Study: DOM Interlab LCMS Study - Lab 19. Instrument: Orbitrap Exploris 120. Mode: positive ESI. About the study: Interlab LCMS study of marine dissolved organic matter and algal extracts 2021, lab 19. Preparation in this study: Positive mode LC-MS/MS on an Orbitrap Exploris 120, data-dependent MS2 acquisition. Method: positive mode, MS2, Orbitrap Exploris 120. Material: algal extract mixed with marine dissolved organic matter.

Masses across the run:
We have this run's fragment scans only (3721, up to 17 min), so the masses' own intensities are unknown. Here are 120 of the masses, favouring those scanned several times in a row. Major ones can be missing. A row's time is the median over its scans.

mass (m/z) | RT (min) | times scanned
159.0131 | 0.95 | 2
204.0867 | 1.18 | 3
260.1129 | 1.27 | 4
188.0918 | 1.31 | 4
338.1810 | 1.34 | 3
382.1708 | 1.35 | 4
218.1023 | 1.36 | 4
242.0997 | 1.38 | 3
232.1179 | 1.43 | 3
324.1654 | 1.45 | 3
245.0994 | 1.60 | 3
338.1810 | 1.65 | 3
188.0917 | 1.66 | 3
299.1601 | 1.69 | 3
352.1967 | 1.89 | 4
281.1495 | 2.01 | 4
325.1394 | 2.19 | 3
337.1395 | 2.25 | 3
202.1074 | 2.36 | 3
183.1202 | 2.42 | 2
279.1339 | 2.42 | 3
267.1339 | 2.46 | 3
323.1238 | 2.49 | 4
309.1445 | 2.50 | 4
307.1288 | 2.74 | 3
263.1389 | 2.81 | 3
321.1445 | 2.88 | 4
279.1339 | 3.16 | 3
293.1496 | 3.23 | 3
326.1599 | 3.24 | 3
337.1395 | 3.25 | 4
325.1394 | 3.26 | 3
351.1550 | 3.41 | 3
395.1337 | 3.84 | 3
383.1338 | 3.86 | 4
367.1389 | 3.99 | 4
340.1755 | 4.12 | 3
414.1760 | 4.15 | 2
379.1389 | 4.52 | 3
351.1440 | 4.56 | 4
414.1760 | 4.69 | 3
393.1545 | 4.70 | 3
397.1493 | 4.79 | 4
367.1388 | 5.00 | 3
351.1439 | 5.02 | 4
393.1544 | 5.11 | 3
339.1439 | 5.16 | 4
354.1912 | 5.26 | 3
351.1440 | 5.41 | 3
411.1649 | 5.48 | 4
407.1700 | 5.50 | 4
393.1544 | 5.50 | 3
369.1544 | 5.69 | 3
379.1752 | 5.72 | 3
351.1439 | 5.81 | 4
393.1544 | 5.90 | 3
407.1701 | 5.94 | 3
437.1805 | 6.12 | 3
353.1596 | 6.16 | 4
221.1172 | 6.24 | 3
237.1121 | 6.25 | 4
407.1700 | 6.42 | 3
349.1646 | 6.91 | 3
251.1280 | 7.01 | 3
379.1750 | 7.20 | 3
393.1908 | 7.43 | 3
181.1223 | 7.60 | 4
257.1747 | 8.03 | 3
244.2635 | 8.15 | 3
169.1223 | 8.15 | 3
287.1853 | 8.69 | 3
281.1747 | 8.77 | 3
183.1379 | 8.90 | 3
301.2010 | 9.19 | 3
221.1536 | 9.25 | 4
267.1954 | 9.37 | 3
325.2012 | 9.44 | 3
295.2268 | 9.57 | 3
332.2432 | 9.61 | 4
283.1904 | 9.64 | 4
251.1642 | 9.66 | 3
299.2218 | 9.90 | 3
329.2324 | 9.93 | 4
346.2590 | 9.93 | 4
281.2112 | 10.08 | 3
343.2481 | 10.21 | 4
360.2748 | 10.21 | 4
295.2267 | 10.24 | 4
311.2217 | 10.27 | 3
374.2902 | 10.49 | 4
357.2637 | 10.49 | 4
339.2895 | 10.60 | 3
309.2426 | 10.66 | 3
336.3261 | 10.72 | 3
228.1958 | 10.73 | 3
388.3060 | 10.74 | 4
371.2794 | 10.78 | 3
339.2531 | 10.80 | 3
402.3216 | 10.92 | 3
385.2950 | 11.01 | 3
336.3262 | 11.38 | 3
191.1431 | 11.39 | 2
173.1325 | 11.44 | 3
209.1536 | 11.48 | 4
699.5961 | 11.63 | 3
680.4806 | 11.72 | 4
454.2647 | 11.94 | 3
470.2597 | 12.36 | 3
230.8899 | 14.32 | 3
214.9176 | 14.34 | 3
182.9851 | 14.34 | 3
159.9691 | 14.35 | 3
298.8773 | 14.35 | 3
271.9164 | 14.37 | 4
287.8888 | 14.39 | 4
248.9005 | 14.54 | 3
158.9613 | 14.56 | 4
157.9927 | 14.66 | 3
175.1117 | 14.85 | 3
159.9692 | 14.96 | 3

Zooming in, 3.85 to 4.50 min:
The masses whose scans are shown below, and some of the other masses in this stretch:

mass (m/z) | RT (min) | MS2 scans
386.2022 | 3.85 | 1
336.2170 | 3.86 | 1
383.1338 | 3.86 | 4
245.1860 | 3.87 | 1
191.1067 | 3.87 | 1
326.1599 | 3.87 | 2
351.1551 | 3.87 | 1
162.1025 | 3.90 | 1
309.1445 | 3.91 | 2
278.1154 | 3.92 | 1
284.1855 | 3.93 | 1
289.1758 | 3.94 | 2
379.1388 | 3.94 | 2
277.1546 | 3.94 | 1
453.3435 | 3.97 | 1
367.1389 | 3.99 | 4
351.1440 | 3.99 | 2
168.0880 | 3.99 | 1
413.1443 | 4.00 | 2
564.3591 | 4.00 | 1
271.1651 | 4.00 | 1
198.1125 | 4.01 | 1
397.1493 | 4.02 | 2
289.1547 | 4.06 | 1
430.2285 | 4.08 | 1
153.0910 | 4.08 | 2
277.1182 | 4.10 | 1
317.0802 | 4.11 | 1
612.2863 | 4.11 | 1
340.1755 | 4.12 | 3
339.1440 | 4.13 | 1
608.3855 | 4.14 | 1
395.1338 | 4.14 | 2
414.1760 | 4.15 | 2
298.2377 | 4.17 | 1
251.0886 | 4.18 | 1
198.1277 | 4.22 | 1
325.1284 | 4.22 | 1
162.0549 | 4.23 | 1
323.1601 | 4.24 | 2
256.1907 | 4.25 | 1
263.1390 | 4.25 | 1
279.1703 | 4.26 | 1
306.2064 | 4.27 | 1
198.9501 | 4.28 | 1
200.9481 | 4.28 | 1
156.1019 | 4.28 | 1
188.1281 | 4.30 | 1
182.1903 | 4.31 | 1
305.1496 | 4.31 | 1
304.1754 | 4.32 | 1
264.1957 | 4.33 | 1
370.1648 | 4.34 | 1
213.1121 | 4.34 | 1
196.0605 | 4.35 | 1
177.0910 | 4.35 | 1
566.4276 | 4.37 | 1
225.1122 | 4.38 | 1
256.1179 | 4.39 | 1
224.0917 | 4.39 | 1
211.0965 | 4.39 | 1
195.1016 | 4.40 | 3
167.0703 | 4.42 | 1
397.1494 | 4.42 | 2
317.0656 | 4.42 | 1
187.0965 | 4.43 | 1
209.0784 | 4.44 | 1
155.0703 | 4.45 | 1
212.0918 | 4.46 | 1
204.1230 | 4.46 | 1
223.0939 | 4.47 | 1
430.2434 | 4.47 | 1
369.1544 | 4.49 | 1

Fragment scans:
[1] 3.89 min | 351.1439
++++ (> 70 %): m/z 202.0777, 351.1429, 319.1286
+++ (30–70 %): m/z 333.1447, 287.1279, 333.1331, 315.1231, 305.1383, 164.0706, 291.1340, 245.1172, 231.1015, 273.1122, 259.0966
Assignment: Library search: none. No confident formula. Precursor loses H2O to 333.1331, 2 H2O to 315.1231, CH2O2 to 305.1383, CH2O2 + H2O to 287.1279.

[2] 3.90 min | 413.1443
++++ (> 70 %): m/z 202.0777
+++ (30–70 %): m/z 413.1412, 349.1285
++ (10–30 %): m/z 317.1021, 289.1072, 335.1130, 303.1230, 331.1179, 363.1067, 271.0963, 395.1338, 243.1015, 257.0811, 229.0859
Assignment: Formula C19H24O10 ([M+H]+), rings plus double bonds: 8. No structure assigned.

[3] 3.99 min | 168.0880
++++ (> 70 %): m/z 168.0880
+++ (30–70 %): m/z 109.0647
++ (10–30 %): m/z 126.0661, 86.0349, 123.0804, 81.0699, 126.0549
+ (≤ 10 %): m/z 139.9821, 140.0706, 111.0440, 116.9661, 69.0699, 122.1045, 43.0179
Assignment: Ion formula C6H10N5O+; adduct and structure open. May be an in-source fragment.

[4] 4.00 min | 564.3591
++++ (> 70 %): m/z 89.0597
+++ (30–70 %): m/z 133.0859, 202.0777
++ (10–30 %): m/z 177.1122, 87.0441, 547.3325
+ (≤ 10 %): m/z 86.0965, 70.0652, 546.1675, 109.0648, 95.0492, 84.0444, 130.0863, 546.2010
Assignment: [M+NH4]+ of C24H50O13, probably dodecaethylene glycol, OCCOCCOCCOCCOCCOCCOCCOCCOCCOCCOCCOCCO. (p = 0.83). Likely class: Organooxygen compounds.
Structure candidates for C24H50O13 [M+NH4]+, most likely first: dodecaethylene glycol, OCCOCCOCCOCCOCCOCCOCCOCCOCCOCCOCCOCCO (83%); other (17%)

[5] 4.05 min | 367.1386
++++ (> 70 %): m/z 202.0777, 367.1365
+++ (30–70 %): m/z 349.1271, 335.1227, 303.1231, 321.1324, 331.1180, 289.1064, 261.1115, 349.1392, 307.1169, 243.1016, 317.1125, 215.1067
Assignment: Ion C18H23O8+, likely [M+H]+ of C18H22O8; structure open. (p = 0.89)

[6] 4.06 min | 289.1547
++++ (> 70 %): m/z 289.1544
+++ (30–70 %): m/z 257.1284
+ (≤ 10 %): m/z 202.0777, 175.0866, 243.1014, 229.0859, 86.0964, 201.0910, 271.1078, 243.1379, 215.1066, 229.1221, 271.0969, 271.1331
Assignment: Ion C16H21N2O3+, likely [M+H]+ of C16H20N2O3; structure open. (p = 0.76).
Structure candidates for C16H20N2O3 [M+H]+, most likely first: COC(=O)c1ccc(C)cc1C1=NC(C)(C(C)C)C(=O)N1 (6%); Imazamethabenz methyl (meta), COC(=O)c1cc(C)ccc1C1=NC(C)(C(C)C)C(=O)N1 (4%); other (90%)

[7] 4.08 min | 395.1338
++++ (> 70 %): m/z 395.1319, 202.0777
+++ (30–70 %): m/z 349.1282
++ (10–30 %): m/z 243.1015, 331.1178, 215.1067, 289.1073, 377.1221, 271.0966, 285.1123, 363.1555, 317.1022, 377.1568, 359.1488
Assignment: Ion formula C19H23O9+; adduct and structure open. (p = 0.99)

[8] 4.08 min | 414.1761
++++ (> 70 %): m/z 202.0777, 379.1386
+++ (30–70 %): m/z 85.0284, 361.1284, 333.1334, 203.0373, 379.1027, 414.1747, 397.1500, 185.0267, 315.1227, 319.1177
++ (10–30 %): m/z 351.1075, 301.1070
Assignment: Ion formula C19H28NO9+; adduct and structure open. (p = 1.00)

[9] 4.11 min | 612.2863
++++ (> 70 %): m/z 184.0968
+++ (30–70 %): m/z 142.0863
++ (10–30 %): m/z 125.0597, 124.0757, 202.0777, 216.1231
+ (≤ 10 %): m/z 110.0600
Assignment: Best ion formula, uncertain: C26H46NO15+. This scan alone may not settle the call. (p = 0.76)

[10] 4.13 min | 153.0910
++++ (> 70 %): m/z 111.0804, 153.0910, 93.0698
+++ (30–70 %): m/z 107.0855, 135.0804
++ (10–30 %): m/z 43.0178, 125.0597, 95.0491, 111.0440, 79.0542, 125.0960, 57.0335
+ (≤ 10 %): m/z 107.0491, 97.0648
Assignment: Ion formula C9H13O2+; adduct and structure open. (p = 1.00)

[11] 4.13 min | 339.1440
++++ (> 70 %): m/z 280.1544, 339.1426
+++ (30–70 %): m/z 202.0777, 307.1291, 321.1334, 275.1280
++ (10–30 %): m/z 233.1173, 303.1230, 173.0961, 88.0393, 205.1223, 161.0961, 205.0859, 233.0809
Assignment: Ion C17H23O7+, likely [M+H]+ of C17H22O7; structure open. (p = 0.88)

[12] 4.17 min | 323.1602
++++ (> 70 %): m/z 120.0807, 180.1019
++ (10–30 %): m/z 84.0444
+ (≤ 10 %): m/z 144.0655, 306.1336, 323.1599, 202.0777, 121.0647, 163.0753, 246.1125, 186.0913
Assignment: Ion formula C16H23N2O5+; adduct and structure open. (p = 1.00) Likely class: Carboxylic acids and derivatives.

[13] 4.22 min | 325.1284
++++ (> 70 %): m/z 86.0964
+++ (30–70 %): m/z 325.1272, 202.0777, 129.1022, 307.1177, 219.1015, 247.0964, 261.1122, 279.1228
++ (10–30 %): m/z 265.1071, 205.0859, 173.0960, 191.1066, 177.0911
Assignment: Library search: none. No confident formula. Precursor loses H2O to 307.1177, CH2O2 to 279.1228, C2H4O2 to 265.1071, CH2O2 + H2O to 261.1122. Small ions: 129.1022 C6H13N2O+, 86.0964 C5H12N+. Often a marker: 86.0964 (leucine or isoleucine immonium); isomers are possible.

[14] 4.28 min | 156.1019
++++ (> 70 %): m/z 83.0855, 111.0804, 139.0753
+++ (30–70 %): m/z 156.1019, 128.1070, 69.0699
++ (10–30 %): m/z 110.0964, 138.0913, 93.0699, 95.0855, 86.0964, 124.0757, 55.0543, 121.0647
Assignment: Ion formula C8H14NO2+; adduct and structure open. (p = 1.00)

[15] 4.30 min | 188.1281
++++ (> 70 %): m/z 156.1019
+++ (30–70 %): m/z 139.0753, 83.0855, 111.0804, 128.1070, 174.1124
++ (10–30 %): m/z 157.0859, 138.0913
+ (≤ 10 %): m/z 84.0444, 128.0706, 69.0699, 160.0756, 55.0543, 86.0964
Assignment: Ion C9H18NO3+, likely [M+H]+ of C9H17NO3; structure open. (p = 0.91). Likely class: Fatty Acyls.
Structure candidates for C9H17NO3 [M+H]+, most likely first: methyl 8-amino-8-oxooctanoate, COC(=O)CCCCCCC(N)=O (35%); 9-amino-9-oxononanoic acid, NC(=O)CCCCCCCC(=O)O (4%); other (61%)

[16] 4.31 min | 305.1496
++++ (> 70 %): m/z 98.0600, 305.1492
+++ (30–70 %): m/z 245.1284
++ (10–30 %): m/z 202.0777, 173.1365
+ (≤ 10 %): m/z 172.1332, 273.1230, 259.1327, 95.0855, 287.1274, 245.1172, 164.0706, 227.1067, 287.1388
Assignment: Best ion formula, uncertain: C16H21N2O4+. (p = 0.75)

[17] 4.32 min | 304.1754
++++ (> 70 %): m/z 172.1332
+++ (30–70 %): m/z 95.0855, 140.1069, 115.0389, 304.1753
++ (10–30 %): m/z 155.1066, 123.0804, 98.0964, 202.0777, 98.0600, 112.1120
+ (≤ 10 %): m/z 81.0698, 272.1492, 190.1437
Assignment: Ion C14H26NO6+, likely [M+H]+ of C14H25NO6; structure open. (p = 0.96)

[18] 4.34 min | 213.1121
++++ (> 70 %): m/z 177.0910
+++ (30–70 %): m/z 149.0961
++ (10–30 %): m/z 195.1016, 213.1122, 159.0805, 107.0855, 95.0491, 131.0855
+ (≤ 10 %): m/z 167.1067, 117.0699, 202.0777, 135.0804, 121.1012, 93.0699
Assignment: Ion C11H17O4+, likely [M+H]+ of C11H16O4; structure open. (p = 0.76)

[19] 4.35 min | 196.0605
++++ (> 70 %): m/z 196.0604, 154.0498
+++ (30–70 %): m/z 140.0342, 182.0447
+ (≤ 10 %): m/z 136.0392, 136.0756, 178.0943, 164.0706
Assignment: Ion C9H10NO4+, likely [M+H]+ of C9H9NO4; structure open. (p = 0.95).
Structure candidates for C9H9NO4 [M+H]+, most likely first: COC(=O)c1cccc(C(=O)OC)n1 (40%); dimethyl pyridine-2,5-dicarboxylate, COC(=O)c1ccc(C(=O)OC)nc1 (4%); other (56%)

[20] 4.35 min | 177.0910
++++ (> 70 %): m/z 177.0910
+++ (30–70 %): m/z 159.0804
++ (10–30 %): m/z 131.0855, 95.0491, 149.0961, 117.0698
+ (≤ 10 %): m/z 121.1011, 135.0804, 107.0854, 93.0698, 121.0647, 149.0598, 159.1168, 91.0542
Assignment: Ion formula C11H13O2+; adduct and structure open. (p = 1.00)

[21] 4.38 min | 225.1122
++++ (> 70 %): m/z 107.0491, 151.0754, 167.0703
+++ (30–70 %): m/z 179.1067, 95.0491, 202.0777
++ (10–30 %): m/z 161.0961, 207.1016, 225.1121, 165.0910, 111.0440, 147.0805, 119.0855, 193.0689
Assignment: Ion formula C12H17O4+; adduct and structure open. (p = 1.00)

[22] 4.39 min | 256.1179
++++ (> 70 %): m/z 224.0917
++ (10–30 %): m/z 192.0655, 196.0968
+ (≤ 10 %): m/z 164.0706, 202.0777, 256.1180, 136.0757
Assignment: Ion C12H18NO5+, likely [M+H]+ of C12H17NO5; structure open. (p = 0.94).
Structure candidates for C12H17NO5 [M+H]+, most likely first: COC(=O)CCC1(C)C=C(CC(=O)OC)NC1=O (8%); COC(=O)C=C1CNC(=O)C1(C)CCC(=O)OC (6%); COC(=O)CCC1C(=O)NC2(C)OC(=O)CC12C (4%); other (82%)

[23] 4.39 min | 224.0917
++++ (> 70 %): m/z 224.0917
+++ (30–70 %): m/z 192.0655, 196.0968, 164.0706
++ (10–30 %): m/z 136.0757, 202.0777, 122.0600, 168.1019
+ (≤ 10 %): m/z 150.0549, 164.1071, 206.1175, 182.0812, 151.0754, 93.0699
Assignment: Ion formula C11H14NO4+; adduct and structure open. (p = 1.00)

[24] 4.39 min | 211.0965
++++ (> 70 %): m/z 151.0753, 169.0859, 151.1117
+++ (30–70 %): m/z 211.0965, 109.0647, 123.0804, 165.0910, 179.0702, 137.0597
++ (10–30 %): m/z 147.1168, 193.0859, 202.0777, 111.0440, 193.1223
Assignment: Ion formula C11H15O4+; adduct and structure open. (p = 0.99)

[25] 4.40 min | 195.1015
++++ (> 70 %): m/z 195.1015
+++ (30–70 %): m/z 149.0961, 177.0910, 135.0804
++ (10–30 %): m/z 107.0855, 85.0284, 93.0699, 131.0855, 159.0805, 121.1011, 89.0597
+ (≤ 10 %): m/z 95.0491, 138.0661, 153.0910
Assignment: Ion formula C11H15O3+; adduct and structure open. (p = 1.00)

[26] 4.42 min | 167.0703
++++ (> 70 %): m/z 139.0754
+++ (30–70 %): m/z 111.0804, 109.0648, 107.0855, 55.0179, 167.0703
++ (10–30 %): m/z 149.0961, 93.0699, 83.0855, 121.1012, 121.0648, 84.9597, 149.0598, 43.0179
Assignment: Ion formula C9H11O3+; adduct and structure open. (p = 1.00)

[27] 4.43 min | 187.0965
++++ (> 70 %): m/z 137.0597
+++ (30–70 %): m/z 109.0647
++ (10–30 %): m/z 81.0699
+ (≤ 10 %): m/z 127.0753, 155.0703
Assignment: Ion formula C9H15O4+; adduct and structure open. (p = 1.00)

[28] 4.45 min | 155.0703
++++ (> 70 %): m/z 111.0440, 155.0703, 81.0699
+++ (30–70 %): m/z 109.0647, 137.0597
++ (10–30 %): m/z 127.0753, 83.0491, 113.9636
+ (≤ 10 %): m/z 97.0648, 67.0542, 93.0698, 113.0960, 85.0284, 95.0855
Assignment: Level 3: related to the [M+H]+ ion of 2-(hydroxymethyl)benzoic acid, O=C(O)c1ccccc1CO, with +H2 (+2.0157 Da). Likely C8H10O3, observed as [M+H]+. Treat the relationship as a lead only.

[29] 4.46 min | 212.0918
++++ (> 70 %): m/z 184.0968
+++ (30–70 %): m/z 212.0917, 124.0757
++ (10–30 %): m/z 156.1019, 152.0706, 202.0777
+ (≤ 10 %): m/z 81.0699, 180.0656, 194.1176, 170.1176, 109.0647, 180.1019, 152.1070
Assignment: Ion formula C10H14NO4+; adduct and structure open. (p = 0.99)

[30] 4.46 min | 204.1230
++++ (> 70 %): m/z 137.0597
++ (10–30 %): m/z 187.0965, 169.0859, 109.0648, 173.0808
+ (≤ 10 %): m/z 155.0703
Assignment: Ion formula C9H18NO4+; adduct and structure open. (p = 1.00)

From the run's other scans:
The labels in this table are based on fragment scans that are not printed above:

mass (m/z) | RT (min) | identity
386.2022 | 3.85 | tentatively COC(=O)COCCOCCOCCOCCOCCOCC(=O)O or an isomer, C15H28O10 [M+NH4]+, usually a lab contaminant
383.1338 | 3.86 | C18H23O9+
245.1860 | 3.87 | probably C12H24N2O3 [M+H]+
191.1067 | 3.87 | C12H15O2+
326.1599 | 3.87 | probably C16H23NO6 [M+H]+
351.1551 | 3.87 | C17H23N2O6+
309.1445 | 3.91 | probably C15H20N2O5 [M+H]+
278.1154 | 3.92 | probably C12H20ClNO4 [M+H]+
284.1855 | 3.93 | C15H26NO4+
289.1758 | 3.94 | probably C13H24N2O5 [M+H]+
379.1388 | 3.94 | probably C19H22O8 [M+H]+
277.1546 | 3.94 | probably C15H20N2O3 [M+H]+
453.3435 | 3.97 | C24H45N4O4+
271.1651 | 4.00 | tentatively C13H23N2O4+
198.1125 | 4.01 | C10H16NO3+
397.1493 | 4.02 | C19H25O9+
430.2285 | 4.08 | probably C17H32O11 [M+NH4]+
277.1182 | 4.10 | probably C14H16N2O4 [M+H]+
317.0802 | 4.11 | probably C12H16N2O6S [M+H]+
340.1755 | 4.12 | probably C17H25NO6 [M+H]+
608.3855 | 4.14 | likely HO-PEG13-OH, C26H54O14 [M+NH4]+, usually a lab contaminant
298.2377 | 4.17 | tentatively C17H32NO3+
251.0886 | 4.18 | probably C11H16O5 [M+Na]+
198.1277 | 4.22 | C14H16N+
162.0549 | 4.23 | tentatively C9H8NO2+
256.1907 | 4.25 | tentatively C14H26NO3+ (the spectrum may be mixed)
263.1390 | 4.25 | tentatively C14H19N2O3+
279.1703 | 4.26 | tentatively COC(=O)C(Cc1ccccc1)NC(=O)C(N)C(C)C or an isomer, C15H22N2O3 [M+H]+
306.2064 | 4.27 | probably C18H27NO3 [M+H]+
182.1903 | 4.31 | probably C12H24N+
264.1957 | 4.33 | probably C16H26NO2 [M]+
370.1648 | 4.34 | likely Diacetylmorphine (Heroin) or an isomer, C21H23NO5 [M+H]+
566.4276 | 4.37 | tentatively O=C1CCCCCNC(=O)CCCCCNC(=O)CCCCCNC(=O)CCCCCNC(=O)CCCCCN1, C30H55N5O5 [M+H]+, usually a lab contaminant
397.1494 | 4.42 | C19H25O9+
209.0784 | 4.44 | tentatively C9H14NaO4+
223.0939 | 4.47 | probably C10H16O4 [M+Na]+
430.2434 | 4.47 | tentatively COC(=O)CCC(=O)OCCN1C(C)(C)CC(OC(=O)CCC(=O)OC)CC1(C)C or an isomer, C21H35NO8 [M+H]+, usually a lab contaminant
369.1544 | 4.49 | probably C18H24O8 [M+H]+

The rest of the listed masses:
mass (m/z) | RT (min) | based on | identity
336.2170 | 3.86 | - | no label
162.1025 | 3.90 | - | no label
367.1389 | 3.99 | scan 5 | probably C18H22O8 [M+H]+
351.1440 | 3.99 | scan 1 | no label
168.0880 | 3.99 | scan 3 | probably C6H10N5O+
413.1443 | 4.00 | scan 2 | probably C19H24O10 [M+H]+
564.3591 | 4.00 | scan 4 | likely dodecaethylene glycol, C24H50O13 [M+NH4]+, usually a lab contaminant
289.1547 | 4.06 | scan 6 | probably C16H20N2O3 [M+H]+
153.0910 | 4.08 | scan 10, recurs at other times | C9H13O2+ (perhaps background, or a peak's tail)
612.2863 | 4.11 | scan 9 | tentatively C26H46NO15+
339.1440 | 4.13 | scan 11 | probably C17H22O7 [M+H]+
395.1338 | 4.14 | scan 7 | C19H23O9+
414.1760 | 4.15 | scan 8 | C19H28NO9+
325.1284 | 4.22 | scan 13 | no label
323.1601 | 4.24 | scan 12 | C16H23N2O5+
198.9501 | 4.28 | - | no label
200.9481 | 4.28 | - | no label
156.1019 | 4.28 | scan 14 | C8H14NO2+
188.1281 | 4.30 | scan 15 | probably C9H17NO3 [M+H]+
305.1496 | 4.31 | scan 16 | tentatively C16H21N2O4+
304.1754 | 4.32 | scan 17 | probably C14H25NO6 [M+H]+
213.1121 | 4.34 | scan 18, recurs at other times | probably C11H16O4 [M+H]+ (perhaps background, or a peak's tail)
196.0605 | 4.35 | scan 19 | probably C9H9NO4 [M+H]+
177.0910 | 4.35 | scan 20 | C11H13O2+
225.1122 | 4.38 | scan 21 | C12H17O4+
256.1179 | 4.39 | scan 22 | probably C12H17NO5 [M+H]+
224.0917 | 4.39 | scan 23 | C11H14NO4+
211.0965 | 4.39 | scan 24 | C11H15O4+
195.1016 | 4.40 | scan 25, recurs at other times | C11H15O3+ (perhaps background, or a peak's tail)
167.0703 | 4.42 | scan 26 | C9H11O3+
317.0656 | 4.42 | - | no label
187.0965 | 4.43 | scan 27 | C9H15O4+
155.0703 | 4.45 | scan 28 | probably C8H10O3 [M+H]+
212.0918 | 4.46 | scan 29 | C10H14NO4+
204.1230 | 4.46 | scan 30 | C9H18NO4+